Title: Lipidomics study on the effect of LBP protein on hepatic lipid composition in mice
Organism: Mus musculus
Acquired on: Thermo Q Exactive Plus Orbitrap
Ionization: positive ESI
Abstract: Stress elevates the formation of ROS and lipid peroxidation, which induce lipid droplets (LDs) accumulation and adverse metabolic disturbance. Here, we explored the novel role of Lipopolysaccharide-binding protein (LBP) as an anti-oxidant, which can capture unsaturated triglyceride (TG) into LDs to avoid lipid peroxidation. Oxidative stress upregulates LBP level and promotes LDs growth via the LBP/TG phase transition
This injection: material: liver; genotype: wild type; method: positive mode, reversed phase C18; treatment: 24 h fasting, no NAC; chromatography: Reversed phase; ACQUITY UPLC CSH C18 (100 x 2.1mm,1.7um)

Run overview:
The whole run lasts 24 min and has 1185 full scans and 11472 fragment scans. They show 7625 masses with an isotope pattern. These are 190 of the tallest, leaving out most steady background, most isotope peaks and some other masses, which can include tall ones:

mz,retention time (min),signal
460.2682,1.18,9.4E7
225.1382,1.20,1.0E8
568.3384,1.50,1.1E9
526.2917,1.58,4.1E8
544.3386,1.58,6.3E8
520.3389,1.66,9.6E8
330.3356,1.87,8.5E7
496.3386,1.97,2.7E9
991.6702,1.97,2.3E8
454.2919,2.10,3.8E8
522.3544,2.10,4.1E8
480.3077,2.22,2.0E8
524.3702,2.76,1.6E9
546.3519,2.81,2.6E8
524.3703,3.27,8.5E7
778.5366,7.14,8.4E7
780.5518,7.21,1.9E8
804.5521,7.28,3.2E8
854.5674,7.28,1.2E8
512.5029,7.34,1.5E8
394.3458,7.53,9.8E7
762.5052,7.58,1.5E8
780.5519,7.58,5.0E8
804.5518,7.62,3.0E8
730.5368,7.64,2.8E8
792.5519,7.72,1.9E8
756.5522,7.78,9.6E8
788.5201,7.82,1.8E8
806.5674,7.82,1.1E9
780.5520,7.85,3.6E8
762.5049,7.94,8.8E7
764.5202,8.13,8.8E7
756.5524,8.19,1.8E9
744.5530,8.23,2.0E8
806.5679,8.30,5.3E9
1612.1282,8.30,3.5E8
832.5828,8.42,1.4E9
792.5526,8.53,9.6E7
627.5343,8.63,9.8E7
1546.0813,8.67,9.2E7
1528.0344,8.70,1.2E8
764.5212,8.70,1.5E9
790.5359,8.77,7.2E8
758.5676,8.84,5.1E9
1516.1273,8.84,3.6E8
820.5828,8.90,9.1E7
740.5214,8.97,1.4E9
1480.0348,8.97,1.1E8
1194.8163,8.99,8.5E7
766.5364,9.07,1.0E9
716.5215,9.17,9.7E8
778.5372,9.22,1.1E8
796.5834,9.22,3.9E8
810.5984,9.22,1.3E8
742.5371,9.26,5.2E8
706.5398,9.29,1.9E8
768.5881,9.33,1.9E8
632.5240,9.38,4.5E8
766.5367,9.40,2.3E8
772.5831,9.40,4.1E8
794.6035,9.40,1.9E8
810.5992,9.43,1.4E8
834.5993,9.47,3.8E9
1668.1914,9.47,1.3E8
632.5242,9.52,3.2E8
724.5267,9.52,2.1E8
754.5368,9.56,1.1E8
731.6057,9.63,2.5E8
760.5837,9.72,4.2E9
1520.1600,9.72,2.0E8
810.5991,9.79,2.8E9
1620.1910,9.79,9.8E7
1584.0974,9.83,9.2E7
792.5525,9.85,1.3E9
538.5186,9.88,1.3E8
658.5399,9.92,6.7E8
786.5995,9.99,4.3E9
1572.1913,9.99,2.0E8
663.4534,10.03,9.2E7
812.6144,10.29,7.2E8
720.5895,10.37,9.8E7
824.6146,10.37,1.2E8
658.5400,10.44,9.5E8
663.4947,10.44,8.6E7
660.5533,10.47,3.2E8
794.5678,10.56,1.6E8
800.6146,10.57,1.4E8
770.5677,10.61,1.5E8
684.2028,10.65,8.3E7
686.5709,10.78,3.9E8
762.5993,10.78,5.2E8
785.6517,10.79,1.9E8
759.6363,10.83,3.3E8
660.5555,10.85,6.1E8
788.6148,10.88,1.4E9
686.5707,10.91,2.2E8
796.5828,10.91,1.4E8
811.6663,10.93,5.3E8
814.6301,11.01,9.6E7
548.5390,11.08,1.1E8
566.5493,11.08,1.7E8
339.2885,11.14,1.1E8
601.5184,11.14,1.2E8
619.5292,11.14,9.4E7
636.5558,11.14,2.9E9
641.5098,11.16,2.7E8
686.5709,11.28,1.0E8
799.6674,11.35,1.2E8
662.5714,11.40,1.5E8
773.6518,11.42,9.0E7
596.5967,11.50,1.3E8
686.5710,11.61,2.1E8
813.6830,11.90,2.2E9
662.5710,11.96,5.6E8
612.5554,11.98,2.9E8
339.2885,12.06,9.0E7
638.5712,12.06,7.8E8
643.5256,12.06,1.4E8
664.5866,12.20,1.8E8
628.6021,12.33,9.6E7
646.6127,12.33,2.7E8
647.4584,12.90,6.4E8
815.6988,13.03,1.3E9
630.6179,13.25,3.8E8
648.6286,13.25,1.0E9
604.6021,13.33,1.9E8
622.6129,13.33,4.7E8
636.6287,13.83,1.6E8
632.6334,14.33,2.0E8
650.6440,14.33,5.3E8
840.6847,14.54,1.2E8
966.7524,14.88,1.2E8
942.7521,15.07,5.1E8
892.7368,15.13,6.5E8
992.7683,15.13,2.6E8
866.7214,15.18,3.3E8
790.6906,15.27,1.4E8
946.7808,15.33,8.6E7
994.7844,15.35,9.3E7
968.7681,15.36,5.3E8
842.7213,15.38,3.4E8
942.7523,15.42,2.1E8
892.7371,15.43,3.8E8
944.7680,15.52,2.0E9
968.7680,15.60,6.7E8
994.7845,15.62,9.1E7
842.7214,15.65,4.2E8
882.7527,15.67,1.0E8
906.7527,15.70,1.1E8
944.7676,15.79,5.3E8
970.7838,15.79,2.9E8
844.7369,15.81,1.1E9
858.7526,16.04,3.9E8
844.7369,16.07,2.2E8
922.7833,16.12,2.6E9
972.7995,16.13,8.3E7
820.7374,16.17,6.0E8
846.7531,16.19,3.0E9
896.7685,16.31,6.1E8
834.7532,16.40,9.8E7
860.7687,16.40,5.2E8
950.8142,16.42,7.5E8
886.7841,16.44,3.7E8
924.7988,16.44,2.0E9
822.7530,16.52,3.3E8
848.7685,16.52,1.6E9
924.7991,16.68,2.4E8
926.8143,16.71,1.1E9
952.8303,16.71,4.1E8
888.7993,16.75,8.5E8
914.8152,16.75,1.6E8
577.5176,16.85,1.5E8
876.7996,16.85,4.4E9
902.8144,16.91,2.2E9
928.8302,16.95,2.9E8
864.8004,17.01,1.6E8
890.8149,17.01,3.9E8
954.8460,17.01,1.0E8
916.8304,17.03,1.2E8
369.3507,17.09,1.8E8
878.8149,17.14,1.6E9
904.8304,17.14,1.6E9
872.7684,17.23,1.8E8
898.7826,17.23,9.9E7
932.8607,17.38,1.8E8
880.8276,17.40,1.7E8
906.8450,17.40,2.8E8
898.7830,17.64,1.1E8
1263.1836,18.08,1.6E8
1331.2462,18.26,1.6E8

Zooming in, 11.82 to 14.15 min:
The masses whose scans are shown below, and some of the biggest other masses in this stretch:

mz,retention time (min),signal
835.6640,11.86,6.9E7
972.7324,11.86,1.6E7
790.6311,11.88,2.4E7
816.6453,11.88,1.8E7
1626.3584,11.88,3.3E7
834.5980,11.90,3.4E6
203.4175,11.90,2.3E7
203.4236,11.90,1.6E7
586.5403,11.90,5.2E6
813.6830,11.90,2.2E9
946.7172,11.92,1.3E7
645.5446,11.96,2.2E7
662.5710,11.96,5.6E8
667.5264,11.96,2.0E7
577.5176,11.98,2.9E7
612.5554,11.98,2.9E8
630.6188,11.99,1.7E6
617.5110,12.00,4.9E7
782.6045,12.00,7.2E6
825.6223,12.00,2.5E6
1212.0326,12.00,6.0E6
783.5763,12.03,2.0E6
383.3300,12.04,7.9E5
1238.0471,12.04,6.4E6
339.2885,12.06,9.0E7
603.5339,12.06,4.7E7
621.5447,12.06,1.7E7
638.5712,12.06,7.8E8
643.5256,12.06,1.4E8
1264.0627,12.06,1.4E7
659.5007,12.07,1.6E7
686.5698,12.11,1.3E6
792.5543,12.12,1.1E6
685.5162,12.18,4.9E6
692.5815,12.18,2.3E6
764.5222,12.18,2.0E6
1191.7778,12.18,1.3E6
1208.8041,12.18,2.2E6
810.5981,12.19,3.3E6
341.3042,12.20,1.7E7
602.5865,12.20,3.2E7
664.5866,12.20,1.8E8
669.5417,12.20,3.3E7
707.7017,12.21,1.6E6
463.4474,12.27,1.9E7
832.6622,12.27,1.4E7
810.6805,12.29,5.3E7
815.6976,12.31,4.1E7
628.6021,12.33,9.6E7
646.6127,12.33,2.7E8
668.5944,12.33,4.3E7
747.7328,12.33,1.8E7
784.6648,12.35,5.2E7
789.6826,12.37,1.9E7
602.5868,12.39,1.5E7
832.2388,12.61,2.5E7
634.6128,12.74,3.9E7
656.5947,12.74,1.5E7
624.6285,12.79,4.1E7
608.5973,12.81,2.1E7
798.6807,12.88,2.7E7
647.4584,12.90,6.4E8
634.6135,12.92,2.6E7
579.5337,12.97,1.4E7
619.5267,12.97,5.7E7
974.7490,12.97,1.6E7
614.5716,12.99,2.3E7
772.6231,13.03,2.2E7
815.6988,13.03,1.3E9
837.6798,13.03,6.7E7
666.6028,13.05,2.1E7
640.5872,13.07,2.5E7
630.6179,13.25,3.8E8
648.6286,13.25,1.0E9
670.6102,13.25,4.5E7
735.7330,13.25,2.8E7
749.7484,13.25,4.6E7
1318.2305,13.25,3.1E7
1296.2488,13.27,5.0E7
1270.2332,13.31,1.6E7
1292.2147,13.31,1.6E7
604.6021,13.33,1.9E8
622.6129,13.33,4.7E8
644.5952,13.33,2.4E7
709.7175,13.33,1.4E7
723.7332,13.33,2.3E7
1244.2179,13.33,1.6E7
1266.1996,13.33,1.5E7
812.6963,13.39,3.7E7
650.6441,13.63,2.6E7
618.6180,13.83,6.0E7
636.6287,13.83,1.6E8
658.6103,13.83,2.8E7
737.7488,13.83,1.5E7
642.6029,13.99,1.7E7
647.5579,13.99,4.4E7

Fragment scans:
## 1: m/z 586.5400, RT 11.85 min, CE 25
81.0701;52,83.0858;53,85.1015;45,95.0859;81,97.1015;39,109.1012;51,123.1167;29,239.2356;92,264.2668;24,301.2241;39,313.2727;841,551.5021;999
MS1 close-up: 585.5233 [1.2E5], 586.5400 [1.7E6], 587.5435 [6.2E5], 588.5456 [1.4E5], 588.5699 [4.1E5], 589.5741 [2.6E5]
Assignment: Lipid: DG 16:0_16:0 (C35H68O5, [M+NH4]+).
Annotated peaks: m/z 81.0701 C6H9+ | m/z 83.0858 C6H11+ | m/z 85.1015 C6H13+ | m/z 95.0859 C7H11+ | m/z 109.1012 C8H13+ | m/z 551.5021 C35H67O4+

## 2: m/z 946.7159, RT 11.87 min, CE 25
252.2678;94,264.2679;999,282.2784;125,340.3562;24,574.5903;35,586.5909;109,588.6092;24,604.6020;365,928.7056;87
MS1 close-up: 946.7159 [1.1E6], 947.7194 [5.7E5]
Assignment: C52H100NO13+; most likely C52H99NO13 as [M+H]+. No structure assigned. Estimated probability 1.00. Class: Sphingolipids.
Annotated peaks: m/z 264.2679 C18H34N+ | m/z 586.5909 C40H76NO+ | m/z 604.6020 C40H78NO2+

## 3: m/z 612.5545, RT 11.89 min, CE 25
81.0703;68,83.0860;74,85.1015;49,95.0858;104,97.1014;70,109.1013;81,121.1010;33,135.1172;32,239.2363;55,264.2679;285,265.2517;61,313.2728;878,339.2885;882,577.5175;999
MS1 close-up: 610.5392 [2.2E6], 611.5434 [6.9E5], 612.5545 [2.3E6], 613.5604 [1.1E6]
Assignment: Composition C37H74NO5+; not identified further. Estimated probability 1.00. Class: Glycerolipids.
Annotated peaks: m/z 81.0703 C6H9+ | m/z 83.0860 C6H11+ | m/z 85.1015 C6H13+ | m/z 95.0858 C7H11+ | m/z 97.1014 C7H13+ | m/z 109.1013 C8H13+ | m/z 264.2679 C18H34N+ | m/z 339.2885 C21H39O3+ | m/z 577.5175 C37H69O4+

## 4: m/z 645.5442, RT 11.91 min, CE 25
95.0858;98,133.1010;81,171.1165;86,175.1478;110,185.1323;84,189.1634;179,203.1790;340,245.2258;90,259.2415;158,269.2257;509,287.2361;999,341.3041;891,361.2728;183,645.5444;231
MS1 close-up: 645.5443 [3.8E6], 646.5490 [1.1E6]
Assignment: Composition C41H73O5+; not identified further.

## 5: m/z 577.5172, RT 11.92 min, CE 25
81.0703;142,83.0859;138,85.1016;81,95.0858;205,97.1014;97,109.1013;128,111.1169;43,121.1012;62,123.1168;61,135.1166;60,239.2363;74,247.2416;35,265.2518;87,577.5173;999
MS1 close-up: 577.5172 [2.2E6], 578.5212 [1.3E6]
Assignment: Elutes with scan 3, and together they fit one molecule, C37H70O5, as [M+NH4]+ there and [M+H-H2O]+ here. So this ion is probably C37H69O4+.
Annotated peaks: m/z 81.0703 C6H9+ | m/z 83.0859 C6H11+ | m/z 85.1016 C6H13+ | m/z 95.0858 C7H11+ | m/z 97.1014 C7H13+ | m/z 109.1013 C8H13+ | m/z 111.1169 C8H15+ | m/z 121.1012 C9H13+ | m/z 123.1168 C9H15+ | m/z 135.1166 C10H15+ | m/z 239.2363 C16H31O+ | m/z 247.2416 C18H31+ | m/z 577.5173 C37H69O4+ (precursor)

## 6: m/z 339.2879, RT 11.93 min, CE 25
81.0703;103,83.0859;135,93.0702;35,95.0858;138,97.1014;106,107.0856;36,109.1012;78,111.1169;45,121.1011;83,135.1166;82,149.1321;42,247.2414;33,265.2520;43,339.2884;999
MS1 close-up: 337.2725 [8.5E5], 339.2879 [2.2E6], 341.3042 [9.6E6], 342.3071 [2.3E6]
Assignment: Composition C21H39O3+; not identified further. Estimated probability 1.00. Class: Glycerolipids. Possibly formed in the source.
Annotated peaks: m/z 81.0703 C6H9+ | m/z 83.0859 C6H11+ | m/z 93.0702 C7H9+ | m/z 95.0858 C7H11+ | m/z 97.1014 C7H13+ | m/z 107.0856 C8H11+ | m/z 109.1012 C8H13+ | m/z 111.1169 C8H15+ | m/z 121.1011 C9H13+ | m/z 135.1166 C10H15+ | m/z 149.1321 C11H17+ | m/z 247.2414 C18H31+ | m/z 265.2520 C18H33O+ | m/z 339.2884 C21H39O3+ (precursor)

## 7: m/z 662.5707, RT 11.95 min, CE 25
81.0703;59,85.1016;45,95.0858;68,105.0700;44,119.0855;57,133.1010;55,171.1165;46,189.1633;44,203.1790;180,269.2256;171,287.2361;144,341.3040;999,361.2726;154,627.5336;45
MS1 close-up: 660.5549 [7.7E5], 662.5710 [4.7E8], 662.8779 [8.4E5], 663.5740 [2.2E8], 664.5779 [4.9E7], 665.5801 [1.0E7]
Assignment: Elutes with scan 4, and together they fit one molecule, C41H72O5, as [M+H]+ there and [M+NH4]+ here. [M+NH4]+ of DG 18:0_20:4, C41H72O5 (rule-based lipid annotation). Chain lengths come from the fragments; sn-positions and double-bond positions are open.
Annotated peaks: m/z 81.0703 C6H9+ | m/z 85.1016 C6H13+ | m/z 95.0858 C7H11+ | m/z 105.0700 C8H9+ | m/z 119.0855 C9H11+ | m/z 133.1010 C10H13+ | m/z 171.1165 C13H15+ | m/z 189.1633 C14H21+ | m/z 203.1790 C15H23+ | m/z 627.5336 C41H71O4+

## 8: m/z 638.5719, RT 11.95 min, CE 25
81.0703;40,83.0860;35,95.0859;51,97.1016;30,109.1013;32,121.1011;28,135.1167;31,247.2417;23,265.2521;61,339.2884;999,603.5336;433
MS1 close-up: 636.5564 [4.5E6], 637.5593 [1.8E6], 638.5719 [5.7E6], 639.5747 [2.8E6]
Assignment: The fragments point to diacylglycerol: DG 18:1_18:1, C39H72O5, [M+NH4]+.
Annotated peaks: m/z 95.0859 C7H11+ | m/z 265.2521 C18H33O+ | m/z 603.5336 C39H71O4+

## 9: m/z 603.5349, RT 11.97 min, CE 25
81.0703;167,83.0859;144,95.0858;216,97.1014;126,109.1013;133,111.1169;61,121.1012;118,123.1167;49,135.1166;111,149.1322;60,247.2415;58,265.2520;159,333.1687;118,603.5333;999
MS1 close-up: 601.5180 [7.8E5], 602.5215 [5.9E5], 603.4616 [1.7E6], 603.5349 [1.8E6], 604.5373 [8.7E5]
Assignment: Elutes with scan 8, and the two masses fit one molecule, C39H72O5, as [M+NH4]+ there and [M+H-H2O]+ here. So this ion is probably C39H71O4+.
Annotated peaks: m/z 81.0703 C6H9+ | m/z 83.0859 C6H11+ | m/z 95.0858 C7H11+ | m/z 97.1014 C7H13+ | m/z 109.1013 C8H13+ | m/z 111.1169 C8H15+ | m/z 121.1012 C9H13+ | m/z 123.1167 C9H15+ | m/z 135.1166 C10H15+ | m/z 149.1322 C11H17+ | m/z 247.2415 C18H31+ | m/z 265.2520 C18H33O+ | m/z 603.5333 C39H71O4+ (precursor)

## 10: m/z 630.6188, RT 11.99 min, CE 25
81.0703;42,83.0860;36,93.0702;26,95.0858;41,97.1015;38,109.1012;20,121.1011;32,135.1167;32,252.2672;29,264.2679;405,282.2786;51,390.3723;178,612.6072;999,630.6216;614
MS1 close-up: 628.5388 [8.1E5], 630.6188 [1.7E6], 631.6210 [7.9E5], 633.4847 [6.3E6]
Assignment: Cer 18:1;O2/24:1, C42H81NO3, [M+H-H2O]+; ceramide by its class-specific fragments.
Annotated peaks: m/z 81.0703 C6H9+ | m/z 95.0858 C7H11+ | m/z 264.2679 C18H34N+ | m/z 282.2786 C18H36NO+ | m/z 390.3723 C26H48NO+ | m/z 612.6072 C42H78NO+ | m/z 630.6216 C42H80NO2+ (precursor)

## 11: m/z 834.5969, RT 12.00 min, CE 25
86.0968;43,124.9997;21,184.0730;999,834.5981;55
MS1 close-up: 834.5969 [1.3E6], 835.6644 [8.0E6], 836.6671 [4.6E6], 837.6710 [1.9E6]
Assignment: C48H85NO8P+; most likely C48H84NO8P as [M+H]+. No structure assigned. Estimated probability 1.00. Class: Glycerophospholipids.
Annotated peaks: m/z 86.0968 C5H12N+ | m/z 184.0730 C5H15NO4P+ | m/z 834.5981 C48H85NO8P+ (precursor)

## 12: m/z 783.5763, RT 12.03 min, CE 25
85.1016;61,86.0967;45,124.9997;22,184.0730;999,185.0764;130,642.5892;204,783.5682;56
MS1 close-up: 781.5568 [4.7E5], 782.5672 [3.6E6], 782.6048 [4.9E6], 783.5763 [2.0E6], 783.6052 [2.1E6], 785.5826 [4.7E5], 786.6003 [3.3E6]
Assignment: Probably PE-Cer 40:1;O2, C42H85N2O6P, as [M+K]+. This ion alone may not settle the call. Estimated probability 0.77. The spectrum may be mixed.
Annotated peaks: m/z 85.1016 C6H13+ | m/z 86.0967 C5H12N+

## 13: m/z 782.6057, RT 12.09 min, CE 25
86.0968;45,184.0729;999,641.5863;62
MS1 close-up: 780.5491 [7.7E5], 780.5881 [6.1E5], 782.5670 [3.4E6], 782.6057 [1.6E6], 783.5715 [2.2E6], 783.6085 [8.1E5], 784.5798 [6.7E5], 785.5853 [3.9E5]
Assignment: Ion formula probably C45H85NO7P+. Estimated probability 0.77. The spectrum may be mixed.
Annotated peaks: m/z 86.0968 C5H12N+ | m/z 184.0729 C5H15NO4P+ | m/z 641.5863 C43H77O3+

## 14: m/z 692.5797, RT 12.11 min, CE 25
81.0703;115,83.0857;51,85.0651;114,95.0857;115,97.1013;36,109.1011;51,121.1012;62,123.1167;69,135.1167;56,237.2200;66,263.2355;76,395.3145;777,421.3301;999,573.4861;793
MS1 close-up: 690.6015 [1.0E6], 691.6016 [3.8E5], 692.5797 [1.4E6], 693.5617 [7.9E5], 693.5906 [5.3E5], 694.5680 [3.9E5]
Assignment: Composition C42H78NO6+; not identified further.

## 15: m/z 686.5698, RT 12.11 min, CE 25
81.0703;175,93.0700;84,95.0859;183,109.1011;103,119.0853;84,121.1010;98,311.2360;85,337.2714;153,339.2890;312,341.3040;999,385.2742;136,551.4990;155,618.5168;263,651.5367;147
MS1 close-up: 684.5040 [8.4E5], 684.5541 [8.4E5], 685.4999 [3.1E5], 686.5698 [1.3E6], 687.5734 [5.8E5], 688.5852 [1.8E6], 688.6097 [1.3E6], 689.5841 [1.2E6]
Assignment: [M+NH4]+ of DG 18:0_22:6, C43H72O5 (rule-based lipid annotation).
Annotated peaks: m/z 81.0703 C6H9+ | m/z 93.0700 C7H9+ | m/z 95.0859 C7H11+ | m/z 109.1011 C8H13+ | m/z 119.0853 C9H11+ | m/z 121.1010 C9H13+ | m/z 339.2890 C21H39O3+ | m/z 385.2742 C25H37O3+ | m/z 651.5367 C43H71O4+

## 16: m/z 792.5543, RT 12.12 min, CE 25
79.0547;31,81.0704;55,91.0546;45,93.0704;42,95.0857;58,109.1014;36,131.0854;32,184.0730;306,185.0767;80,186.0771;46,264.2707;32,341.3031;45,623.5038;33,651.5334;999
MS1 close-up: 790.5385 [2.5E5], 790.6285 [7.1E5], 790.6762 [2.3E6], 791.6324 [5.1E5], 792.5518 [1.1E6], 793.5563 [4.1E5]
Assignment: Composition C45H79NO8P+; not identified further.

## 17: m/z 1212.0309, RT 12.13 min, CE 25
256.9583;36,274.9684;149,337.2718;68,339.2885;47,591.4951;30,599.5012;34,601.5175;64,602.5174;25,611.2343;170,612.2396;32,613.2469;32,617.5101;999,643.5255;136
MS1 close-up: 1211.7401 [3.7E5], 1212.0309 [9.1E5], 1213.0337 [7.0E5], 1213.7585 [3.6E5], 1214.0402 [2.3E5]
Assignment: This mass peaks at the same time as that of scan 3, and the two masses fit one molecule, C37H70O5, as [M+NH4]+ there and [2M+Na]+ here. The ion is then C74H140NaO10+.

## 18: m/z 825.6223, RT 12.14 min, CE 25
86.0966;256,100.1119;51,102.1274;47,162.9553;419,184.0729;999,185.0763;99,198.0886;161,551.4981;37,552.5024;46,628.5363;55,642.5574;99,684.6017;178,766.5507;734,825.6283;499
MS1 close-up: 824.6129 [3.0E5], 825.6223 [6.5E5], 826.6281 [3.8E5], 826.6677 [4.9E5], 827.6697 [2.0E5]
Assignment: Neutral losses: C3H9N to 766.5507. By mass alone: 100.1119 C6H14N+, 86.0966 C5H12N+.

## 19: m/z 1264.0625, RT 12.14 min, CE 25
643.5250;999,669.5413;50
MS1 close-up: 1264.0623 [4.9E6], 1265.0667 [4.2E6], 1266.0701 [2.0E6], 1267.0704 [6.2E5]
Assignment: Elutes with scan 8, and together they fit one molecule, C39H72O5, as [M+NH4]+ there and [2M+Na]+ here. So this ion is probably C78H144NaO10+.

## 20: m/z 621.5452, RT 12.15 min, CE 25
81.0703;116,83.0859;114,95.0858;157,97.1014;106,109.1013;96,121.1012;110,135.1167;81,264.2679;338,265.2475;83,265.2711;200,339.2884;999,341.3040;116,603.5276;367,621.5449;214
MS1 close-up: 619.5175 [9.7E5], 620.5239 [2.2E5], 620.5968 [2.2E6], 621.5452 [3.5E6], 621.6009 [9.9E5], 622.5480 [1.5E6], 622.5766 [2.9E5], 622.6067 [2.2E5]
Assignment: Comes out with scan 8, and the two masses fit one molecule, C39H72O5, as [M+NH4]+ there and [M+H]+ here. The ion is then C39H73O5+.

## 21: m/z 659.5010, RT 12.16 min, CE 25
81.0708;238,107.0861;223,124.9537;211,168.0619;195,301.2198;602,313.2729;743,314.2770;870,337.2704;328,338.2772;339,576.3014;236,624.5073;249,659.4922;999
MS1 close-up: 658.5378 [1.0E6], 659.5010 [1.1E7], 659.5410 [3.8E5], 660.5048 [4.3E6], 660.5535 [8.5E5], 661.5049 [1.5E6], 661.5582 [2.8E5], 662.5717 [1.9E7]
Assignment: This mass peaks at the same time as that of scan 8, and together they fit one molecule, C39H72O5, as [M+NH4]+ there and [M+K]+ here. From this scan alone: By mass alone: 107.0861 C8H11+, 81.0708 C6H9+.

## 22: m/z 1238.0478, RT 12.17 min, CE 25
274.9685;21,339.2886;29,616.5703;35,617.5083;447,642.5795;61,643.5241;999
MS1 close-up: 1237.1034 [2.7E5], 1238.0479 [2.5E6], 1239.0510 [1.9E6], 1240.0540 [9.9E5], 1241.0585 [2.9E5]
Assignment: Ion formula probably C78H141O10+. This ion alone may not settle the call. Much of the strong signal is not assigned to this ion.

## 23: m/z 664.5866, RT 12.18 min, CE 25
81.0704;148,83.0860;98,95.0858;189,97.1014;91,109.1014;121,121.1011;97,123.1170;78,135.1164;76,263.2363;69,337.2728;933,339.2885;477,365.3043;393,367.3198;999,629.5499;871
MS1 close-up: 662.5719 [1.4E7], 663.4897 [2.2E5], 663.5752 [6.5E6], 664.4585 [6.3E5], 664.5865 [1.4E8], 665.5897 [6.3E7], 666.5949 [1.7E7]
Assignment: diacylglycerol; DG 38:3; C41H74O5; [M+NH4]+.
Annotated peaks: m/z 81.0704 C6H9+ | m/z 83.0860 C6H11+ | m/z 95.0858 C7H11+ | m/z 97.1014 C7H13+ | m/z 109.1014 C8H13+ | m/z 121.1011 C9H13+ | m/z 123.1170 C9H15+ | m/z 135.1164 C10H15+ | m/z 263.2363 C18H31O+ | m/z 339.2885 C21H39O3+ | m/z 365.3043 C23H41O3+ | m/z 367.3198 C23H43O3+ | m/z 629.5499 C41H73O4+

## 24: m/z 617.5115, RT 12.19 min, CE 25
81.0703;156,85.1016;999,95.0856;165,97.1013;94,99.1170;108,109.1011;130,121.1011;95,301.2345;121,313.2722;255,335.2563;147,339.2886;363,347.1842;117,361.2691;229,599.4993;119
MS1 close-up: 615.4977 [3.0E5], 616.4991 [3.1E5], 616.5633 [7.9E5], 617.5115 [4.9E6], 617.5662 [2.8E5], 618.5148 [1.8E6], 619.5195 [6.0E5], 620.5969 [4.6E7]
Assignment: This mass peaks at the same time as that of scan 3, and the two masses fit one molecule, C37H70O5, as [M+NH4]+ there and [M+Na]+ here. So this ion is probably C37H70NaO5+.
Annotated peaks: m/z 81.0703 C6H9+ | m/z 85.1016 C6H13+ | m/z 95.0856 C7H11+ | m/z 97.1013 C7H13+ | m/z 99.1170 C7H15+ | m/z 109.1011 C8H13+ | m/z 121.1011 C9H13+ | m/z 335.2563 C19H36NaO3+

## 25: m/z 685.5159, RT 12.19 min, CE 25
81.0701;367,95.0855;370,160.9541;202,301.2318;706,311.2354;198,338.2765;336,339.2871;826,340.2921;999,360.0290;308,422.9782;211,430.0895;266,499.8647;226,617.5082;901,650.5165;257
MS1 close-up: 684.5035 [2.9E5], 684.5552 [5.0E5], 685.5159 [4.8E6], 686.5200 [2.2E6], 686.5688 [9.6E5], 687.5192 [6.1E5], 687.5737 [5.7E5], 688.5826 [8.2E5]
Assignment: Comes out with scan 23, and together they fit one molecule, C41H74O5, as [M+NH4]+ there and [M+K]+ here. The ion is then C41H74KO5+.

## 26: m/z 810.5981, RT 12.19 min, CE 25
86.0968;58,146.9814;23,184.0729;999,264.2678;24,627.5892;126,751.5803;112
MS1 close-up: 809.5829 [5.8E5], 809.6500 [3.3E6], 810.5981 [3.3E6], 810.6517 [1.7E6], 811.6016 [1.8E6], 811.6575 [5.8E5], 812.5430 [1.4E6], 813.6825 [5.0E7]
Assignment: C46H85NO8P+; most likely C46H84NO8P as [M+H]+. No structure assigned. Estimated probability 0.90. Class: Glycerophospholipids.
Annotated peaks: m/z 86.0968 C5H12N+ | m/z 184.0729 C5H15NO4P+

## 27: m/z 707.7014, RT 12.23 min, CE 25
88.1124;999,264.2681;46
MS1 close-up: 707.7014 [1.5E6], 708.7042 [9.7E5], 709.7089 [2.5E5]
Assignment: By mass alone: 88.1124 C5H14N+. Candidate ion formulas, none certain: C45H91N2O3+, score 0.34.

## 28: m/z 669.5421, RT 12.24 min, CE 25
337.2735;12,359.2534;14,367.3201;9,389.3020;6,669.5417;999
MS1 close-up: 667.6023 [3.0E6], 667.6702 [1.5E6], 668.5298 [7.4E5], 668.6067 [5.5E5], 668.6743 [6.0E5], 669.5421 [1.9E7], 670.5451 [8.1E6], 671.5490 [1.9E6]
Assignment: Comes out with scan 23, and the two masses fit one molecule, C41H74O5, as [M+NH4]+ there and [M+Na]+ here. That would make the ion C41H74NaO5+.
Annotated peaks: m/z 389.3020 C23H42NaO3+ | m/z 669.5417 C41H74NaO5+ (precursor)

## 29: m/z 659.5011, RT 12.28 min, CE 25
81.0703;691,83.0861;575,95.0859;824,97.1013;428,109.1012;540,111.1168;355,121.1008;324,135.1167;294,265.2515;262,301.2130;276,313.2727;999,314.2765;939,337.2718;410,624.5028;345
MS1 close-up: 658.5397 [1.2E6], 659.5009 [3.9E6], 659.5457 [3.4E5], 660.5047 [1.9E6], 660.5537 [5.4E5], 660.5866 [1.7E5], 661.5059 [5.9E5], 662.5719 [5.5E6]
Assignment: This mass peaks at the same time as that of scan 8, and the two masses fit one molecule, C39H72O5, as [M+NH4]+ there and [M+K]+ here. Going by this scan only: Ion formula probably C37H72O7P+. This scan alone may not settle the call. Estimated probability 0.69.
Annotated peaks: m/z 81.0703 C6H9+ | m/z 83.0861 C6H11+ | m/z 95.0859 C7H11+ | m/z 97.1013 C7H13+ | m/z 109.1012 C8H13+ | m/z 111.1168 C8H15+ | m/z 121.1008 C9H13+ | m/z 135.1167 C10H15+

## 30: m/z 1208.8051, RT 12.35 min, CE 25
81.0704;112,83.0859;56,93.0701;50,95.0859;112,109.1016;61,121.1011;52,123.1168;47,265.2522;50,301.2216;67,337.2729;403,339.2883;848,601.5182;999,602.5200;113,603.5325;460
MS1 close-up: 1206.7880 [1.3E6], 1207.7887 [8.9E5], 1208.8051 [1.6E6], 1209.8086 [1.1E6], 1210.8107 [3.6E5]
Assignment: Ion formula probably C63H120NO16P2+. Much of the strong signal is not assigned to this ion.

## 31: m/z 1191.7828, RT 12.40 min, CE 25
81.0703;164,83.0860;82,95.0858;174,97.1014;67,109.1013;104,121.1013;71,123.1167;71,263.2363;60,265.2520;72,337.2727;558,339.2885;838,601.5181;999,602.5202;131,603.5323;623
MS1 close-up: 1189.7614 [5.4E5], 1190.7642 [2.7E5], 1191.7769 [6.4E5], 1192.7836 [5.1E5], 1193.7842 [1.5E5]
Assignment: Composition C63H117O16P2+; not identified further.

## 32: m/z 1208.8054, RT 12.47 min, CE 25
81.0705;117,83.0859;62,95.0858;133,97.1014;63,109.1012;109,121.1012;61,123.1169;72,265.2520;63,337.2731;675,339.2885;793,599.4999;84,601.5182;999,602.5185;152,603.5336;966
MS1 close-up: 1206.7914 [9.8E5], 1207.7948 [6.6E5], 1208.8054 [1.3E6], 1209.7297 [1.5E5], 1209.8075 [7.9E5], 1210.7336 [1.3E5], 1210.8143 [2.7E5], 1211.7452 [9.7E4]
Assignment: Ion formula probably C63H120NO16P2+. Much of the strong signal is not assigned to this ion.

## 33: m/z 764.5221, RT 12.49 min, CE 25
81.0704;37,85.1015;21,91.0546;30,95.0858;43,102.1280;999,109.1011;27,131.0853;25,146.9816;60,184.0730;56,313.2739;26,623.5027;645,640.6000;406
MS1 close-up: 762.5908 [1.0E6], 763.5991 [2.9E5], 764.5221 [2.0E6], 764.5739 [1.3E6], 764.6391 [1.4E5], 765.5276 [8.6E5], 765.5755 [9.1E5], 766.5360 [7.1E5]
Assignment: Composition C43H75NO8P+; not identified further.

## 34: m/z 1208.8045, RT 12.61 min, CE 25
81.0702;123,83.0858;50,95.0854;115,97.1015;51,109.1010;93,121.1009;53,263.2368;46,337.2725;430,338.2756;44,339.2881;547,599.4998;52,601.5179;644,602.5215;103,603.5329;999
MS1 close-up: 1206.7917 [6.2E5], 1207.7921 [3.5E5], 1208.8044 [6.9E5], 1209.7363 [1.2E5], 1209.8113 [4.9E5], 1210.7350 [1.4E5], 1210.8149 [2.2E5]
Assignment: Ion formula probably C63H120NO16P2+. Much of the strong signal is not assigned to this ion.

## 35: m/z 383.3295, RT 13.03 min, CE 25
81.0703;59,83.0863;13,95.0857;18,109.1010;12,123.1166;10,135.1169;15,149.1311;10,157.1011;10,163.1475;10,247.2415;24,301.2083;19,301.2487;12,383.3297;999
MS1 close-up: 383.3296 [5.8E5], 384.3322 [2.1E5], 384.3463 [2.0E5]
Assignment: C27H43O+; most likely C27H42O as [M+H]+. No structure assigned. Estimated probability 0.76. Class: Steroids and steroid derivatives.
Annotated peaks: m/z 81.0703 C6H9+ | m/z 83.0863 C6H11+ | m/z 95.0857 C7H11+ | m/z 109.1010 C8H13+ | m/z 123.1166 C9H15+ | m/z 135.1169 C10H15+ | m/z 157.1011 C12H13+ | m/z 163.1475 C12H19+ | m/z 247.2415 C18H31+ | m/z 383.3297 C27H43O+ (precursor)
Candidates, with the chance of each: 3,5-cholestadien-7-one, CC(C)CCCC(C)C1CCC2C3C(=O)C=C4C=CCCC4(C)C3CCC12C as [M+H]+ 51% | CC(C)CCCC(C)C1CCC2C3=CC=C4CC(=O)CCC4(C)C3CCC21C as [M+H]+ 13% | 7-Oxocholesterol, CC(C)CCCC(C)C1CCC2C3C(=O)C=C4CC(O)CCC4(C)C3CCC12C as [M+H-H2O]+ 4% | CC(C)CCCC(C)C1CCC2C3C(C=O)=C4C=CCCC4(C)C3CCC12C as [M+H]+ 4% | something else 28%

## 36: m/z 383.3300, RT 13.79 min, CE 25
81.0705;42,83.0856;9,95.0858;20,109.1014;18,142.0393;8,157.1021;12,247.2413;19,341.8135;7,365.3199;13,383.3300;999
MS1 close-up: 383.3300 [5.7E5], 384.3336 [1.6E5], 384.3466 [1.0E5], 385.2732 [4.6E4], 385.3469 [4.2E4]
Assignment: C27H43O+; most likely C27H42O as [M+H]+. No structure assigned. Estimated probability 0.80. Class: Steroids and steroid derivatives.
Annotated peaks: m/z 81.0705 C6H9+ | m/z 83.0856 C6H11+ | m/z 95.0858 C7H11+ | m/z 109.1014 C8H13+ | m/z 157.1021 C12H13+ | m/z 365.3199 C27H41+ | m/z 383.3300 C27H43O+ (precursor)
Candidates, with the chance of each: 3,5-cholestadien-7-one, CC(C)CCCC(C)C1CCC2C3C(=O)C=C4C=CCCC4(C)C3CCC12C as [M+H]+ 51% | CC(C)CCCC(C)C1CCC2C3=CC=C4CC(=O)CCC4(C)C3CCC21C as [M+H]+ 13% | 7-Oxocholesterol, CC(C)CCCC(C)C1CCC2C3C(=O)C=C4CC(O)CCC4(C)C3CCC12C as [M+H-H2O]+ 4% | CC(C)CCCC(C)C1CCC2C3C(C=O)=C4C=CCCC4(C)C3CCC12C as [M+H]+ 4% | something else 28%

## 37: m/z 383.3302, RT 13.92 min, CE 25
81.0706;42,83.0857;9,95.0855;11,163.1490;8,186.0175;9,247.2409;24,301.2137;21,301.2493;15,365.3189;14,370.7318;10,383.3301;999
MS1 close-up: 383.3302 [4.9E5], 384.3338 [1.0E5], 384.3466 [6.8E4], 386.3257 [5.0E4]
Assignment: Composition C27H43O+; not identified further.

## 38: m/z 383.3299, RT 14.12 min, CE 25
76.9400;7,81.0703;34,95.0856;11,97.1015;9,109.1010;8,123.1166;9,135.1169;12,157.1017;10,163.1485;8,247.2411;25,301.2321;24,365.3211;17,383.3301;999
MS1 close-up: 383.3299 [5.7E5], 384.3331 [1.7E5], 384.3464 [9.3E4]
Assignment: C27H43O+; most likely C27H42O as [M+H]+. No structure assigned. Estimated probability 0.78.
Annotated peaks: m/z 81.0703 C6H9+ | m/z 95.0856 C7H11+ | m/z 97.1015 C7H13+ | m/z 109.1010 C8H13+ | m/z 123.1166 C9H15+ | m/z 135.1169 C10H15+ | m/z 157.1017 C12H13+ | m/z 163.1485 C12H19+ | m/z 365.3211 C27H41+ | m/z 383.3301 C27H43O+ (precursor)
Candidates, with the chance of each: 3,5-cholestadien-7-one, CC(C)CCCC(C)C1CCC2C3C(=O)C=C4C=CCCC4(C)C3CCC12C as [M+H]+ 51% | CC(C)CCCC(C)C1CCC2C3=CC=C4CC(=O)CCC4(C)C3CCC21C as [M+H]+ 13% | 7-Oxocholesterol, CC(C)CCCC(C)C1CCC2C3C(=O)C=C4CC(O)CCC4(C)C3CCC12C as [M+H-H2O]+ 4% | CC(C)CCCC(C)C1CCC2C3C(C=O)=C4C=CCCC4(C)C3CCC12C as [M+H]+ 4% | something else 28%

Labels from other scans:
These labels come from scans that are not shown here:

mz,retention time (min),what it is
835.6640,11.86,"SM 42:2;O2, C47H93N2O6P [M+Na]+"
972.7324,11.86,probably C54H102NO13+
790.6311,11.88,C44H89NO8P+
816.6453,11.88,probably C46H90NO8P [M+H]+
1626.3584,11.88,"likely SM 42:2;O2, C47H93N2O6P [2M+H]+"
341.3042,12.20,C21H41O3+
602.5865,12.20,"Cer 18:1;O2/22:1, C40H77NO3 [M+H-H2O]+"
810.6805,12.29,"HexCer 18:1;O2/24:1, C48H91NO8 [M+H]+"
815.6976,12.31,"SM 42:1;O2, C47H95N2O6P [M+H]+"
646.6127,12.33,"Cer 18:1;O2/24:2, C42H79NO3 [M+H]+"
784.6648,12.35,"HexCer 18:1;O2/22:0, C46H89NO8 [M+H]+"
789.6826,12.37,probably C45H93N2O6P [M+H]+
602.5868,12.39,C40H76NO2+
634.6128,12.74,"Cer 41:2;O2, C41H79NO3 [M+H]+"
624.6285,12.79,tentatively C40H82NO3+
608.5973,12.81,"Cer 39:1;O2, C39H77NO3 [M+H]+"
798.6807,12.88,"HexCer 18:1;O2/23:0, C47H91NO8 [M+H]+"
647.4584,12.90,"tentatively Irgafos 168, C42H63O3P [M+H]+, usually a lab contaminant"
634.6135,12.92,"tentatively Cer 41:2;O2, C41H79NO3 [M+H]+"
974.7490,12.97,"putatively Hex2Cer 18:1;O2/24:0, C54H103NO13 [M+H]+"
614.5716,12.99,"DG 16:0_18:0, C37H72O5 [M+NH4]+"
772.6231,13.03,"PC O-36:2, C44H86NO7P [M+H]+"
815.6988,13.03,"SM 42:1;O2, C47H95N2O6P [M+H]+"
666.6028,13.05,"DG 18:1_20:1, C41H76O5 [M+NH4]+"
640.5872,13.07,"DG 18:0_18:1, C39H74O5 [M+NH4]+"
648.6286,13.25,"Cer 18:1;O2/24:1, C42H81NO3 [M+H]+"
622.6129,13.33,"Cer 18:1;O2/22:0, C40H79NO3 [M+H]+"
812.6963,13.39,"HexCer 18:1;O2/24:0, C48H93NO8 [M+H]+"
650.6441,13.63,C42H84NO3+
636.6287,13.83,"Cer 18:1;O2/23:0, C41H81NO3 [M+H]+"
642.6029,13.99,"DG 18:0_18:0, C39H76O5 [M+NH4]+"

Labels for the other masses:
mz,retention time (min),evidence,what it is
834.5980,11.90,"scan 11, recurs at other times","probably C48H84NO8P [M+H]+ (perhaps background, or a peak's tail)"
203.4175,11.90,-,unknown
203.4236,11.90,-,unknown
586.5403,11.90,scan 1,"DG 16:0_16:0, C35H68O5 [M+NH4]+"
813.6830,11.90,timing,probably [M+H]+ of the molecule that gives 1626.3584 (likely SM 42:2;O2)
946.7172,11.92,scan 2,probably C52H99NO13 [M+H]+
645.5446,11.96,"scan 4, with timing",probably [M+H]+ of the molecule that gives 662.5710 (DG 18:0_20:4)
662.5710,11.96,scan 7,"DG 18:0_20:4, C41H72O5 [M+NH4]+"
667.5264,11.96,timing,probably [M+Na]+ of the molecule that gives 662.5710 (DG 18:0_20:4)
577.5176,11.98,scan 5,C37H69O4+
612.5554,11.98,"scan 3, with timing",probably [M+NH4]+ of the molecule that gives 617.5110 (C37H70O5)
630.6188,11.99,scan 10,"Cer 18:1;O2/24:1, C42H81NO3 [M+H-H2O]+"
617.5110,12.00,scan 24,probably C37H70O5 [M+Na]+
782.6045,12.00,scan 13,tentatively C45H85NO7P+ (the spectrum may be mixed)
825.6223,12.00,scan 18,unknown
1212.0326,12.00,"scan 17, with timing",probably [2M+Na]+ of the molecule that gives 617.5110 (C37H70O5)
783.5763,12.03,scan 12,"likely PE-Cer 40:1;O2, C42H85N2O6P [M+K]+ (the spectrum may be mixed)"
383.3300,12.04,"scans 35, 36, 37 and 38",probably C27H42O [M+H]+
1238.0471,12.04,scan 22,tentatively C78H141O10+ (the spectrum may be mixed)
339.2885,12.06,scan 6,C21H39O3+
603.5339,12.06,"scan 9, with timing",probably [M+H-H2O]+ of the molecule that gives 638.5712 (DG 18:1_18:1)
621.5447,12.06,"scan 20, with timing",probably [M+H]+ of the molecule that gives 638.5712 (DG 18:1_18:1)
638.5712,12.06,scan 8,"DG 18:1_18:1, C39H72O5 [M+NH4]+"
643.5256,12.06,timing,probably [M+Na]+ of the molecule that gives 638.5712 (DG 18:1_18:1)
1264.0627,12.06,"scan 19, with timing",probably [2M+Na]+ of the molecule that gives 638.5712 (DG 18:1_18:1)
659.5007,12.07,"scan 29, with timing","tentatively C37H72O7P+, though it may just be [M+K]+ of the molecule that gives 638.5712 (DG 18:1_18:1)"
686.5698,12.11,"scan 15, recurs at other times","DG 18:0_22:6, C43H72O5 [M+NH4]+ (perhaps background, or a peak's tail)"
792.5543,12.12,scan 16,probably C45H79NO8P+
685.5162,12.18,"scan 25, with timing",probably [M+K]+ of the molecule that gives 664.5866 (DG 38:3)
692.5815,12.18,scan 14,probably C42H78NO6+
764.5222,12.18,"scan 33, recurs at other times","probably C43H75NO8P+ (perhaps background, or a peak's tail)"
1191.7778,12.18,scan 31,probably C63H117O16P2+
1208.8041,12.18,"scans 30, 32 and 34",tentatively C63H120NO16P2+ (the spectrum may be mixed)
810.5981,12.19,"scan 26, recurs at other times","probably C46H84NO8P [M+H]+ (perhaps background, or a peak's tail)"
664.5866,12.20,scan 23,"DG 38:3, C41H74O5 [M+NH4]+"
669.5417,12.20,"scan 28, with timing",probably [M+Na]+ of the molecule that gives 664.5866 (DG 38:3)
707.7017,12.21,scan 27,unknown
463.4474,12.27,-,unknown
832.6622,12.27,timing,probably [M+Na]+ of the molecule that gives 810.6805 (HexCer 18:1;O2/24:1)
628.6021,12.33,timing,probably [M+H-H2O]+ of the molecule that gives 646.6127 (Cer 18:1;O2/24:2)
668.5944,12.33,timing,probably [M+Na]+ of the molecule that gives 646.6127 (Cer 18:1;O2/24:2)
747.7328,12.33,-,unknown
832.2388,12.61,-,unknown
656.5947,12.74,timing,probably [M+Na]+ of the molecule that gives 634.6128 (Cer 41:2;O2)
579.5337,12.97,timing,probably [M+H-H2O]+ of the molecule that gives 614.5716 (DG 16:0_18:0)
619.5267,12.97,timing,probably [M+Na]+ of the molecule that gives 614.5716 (DG 16:0_18:0)
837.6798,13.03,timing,probably [M+Na]+ of the molecule that gives 815.6988 (SM 42:1;O2)
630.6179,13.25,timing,probably [M+H-H2O]+ of the molecule that gives 648.6286 (Cer 18:1;O2/24:1)
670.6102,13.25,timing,probably [M+Na]+ of the molecule that gives 648.6286 (Cer 18:1;O2/24:1)
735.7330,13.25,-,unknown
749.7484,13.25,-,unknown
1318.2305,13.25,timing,probably [2M+Na]+ of the molecule that gives 648.6286 (Cer 18:1;O2/24:1)
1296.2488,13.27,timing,probably [2M+H]+ of the molecule that gives 648.6286 (Cer 18:1;O2/24:1)
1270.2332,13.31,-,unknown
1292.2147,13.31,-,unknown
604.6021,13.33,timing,probably [M+H-H2O]+ of the molecule that gives 622.6129 (Cer 18:1;O2/22:0)
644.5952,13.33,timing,probably [M+Na]+ of the molecule that gives 622.6129 (Cer 18:1;O2/22:0)
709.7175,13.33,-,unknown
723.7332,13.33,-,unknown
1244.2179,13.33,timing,probably [2M+H]+ of the molecule that gives 622.6129 (Cer 18:1;O2/22:0)
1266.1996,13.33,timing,probably [2M+Na]+ of the molecule that gives 622.6129 (Cer 18:1;O2/22:0)
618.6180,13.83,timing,probably [M+H-H2O]+ of the molecule that gives 636.6287 (Cer 18:1;O2/23:0)
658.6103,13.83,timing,probably [M+Na]+ of the molecule that gives 636.6287 (Cer 18:1;O2/23:0)
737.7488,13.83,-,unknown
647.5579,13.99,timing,probably [M+Na]+ of the molecule that gives 642.6029 (DG 18:0_18:0)

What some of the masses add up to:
- At 11.88 min, 2 masses probably come from one molecule, likely SM 42:2;O2 (C47H93N2O6P): 1626.3584 [2M+H]+ and 813.6830 [M+H]+.
- At 11.96 min, 3 masses probably come from one molecule, DG 18:0_20:4 (C41H72O5): 662.5710 [M+NH4]+, 645.5446 [M+H]+ and 667.5264 [M+Na]+.
- At 12.00 min, 3 masses probably come from one molecule, C37H70O5: 617.5110 [M+Na]+, 612.5554 [M+NH4]+ and 1212.0326 [2M+Na]+.
- At 12.06 min, 5 masses probably come from one molecule, DG 18:1_18:1 (C39H72O5): 638.5712 [M+NH4]+, 621.5447 [M+H]+, 643.5256 [M+Na]+, 603.5339 [M+H-H2O]+ and 1264.0627 [2M+Na]+.
- At 12.20 min, 3 masses probably come from one molecule, DG 38:3 (C41H74O5): 664.5866 [M+NH4]+, 669.5417 [M+Na]+ and 685.5162 [M+K]+.
- At 12.29 min, 2 masses probably come from one molecule, HexCer 18:1;O2/24:1 (C48H91NO8): 810.6805 [M+H]+ and 832.6622 [M+Na]+.
- At 12.33 min, 3 masses probably come from one molecule, Cer 18:1;O2/24:2 (C42H79NO3): 646.6127 [M+H]+, 668.5944 [M+Na]+ and 628.6021 [M+H-H2O]+.
- At 12.74 min, 2 masses probably come from one molecule, Cer 41:2;O2 (C41H79NO3): 634.6128 [M+H]+ and 656.5947 [M+Na]+.
- At 12.99 min, 3 masses probably come from one molecule, DG 16:0_18:0 (C37H72O5): 614.5716 [M+NH4]+, 619.5267 [M+Na]+ and 579.5337 [M+H-H2O]+.
- At 13.03 min, 2 masses probably come from one molecule, SM 42:1;O2 (C47H95N2O6P): 815.6988 [M+H]+ and 837.6798 [M+Na]+.
- At 13.25 min, 5 masses probably come from one molecule, Cer 18:1;O2/24:1 (C42H81NO3): 648.6286 [M+H]+, 670.6102 [M+Na]+, 630.6179 [M+H-H2O]+, 1296.2488 [2M+H]+ and 1318.2305 [2M+Na]+.
- At 13.33 min, 5 masses probably come from one molecule, Cer 18:1;O2/22:0 (C40H79NO3): 622.6129 [M+H]+, 644.5952 [M+Na]+, 604.6021 [M+H-H2O]+, 1244.2179 [2M+H]+ and 1266.1996 [2M+Na]+.
- At 13.83 min, 3 masses probably come from one molecule, Cer 18:1;O2/23:0 (C41H81NO3): 636.6287 [M+H]+, 658.6103 [M+Na]+ and 618.6180 [M+H-H2O]+.
- At 13.99 min, 2 masses probably come from one molecule, DG 18:0_18:0 (C39H76O5): 642.6029 [M+NH4]+ and 647.5579 [M+Na]+.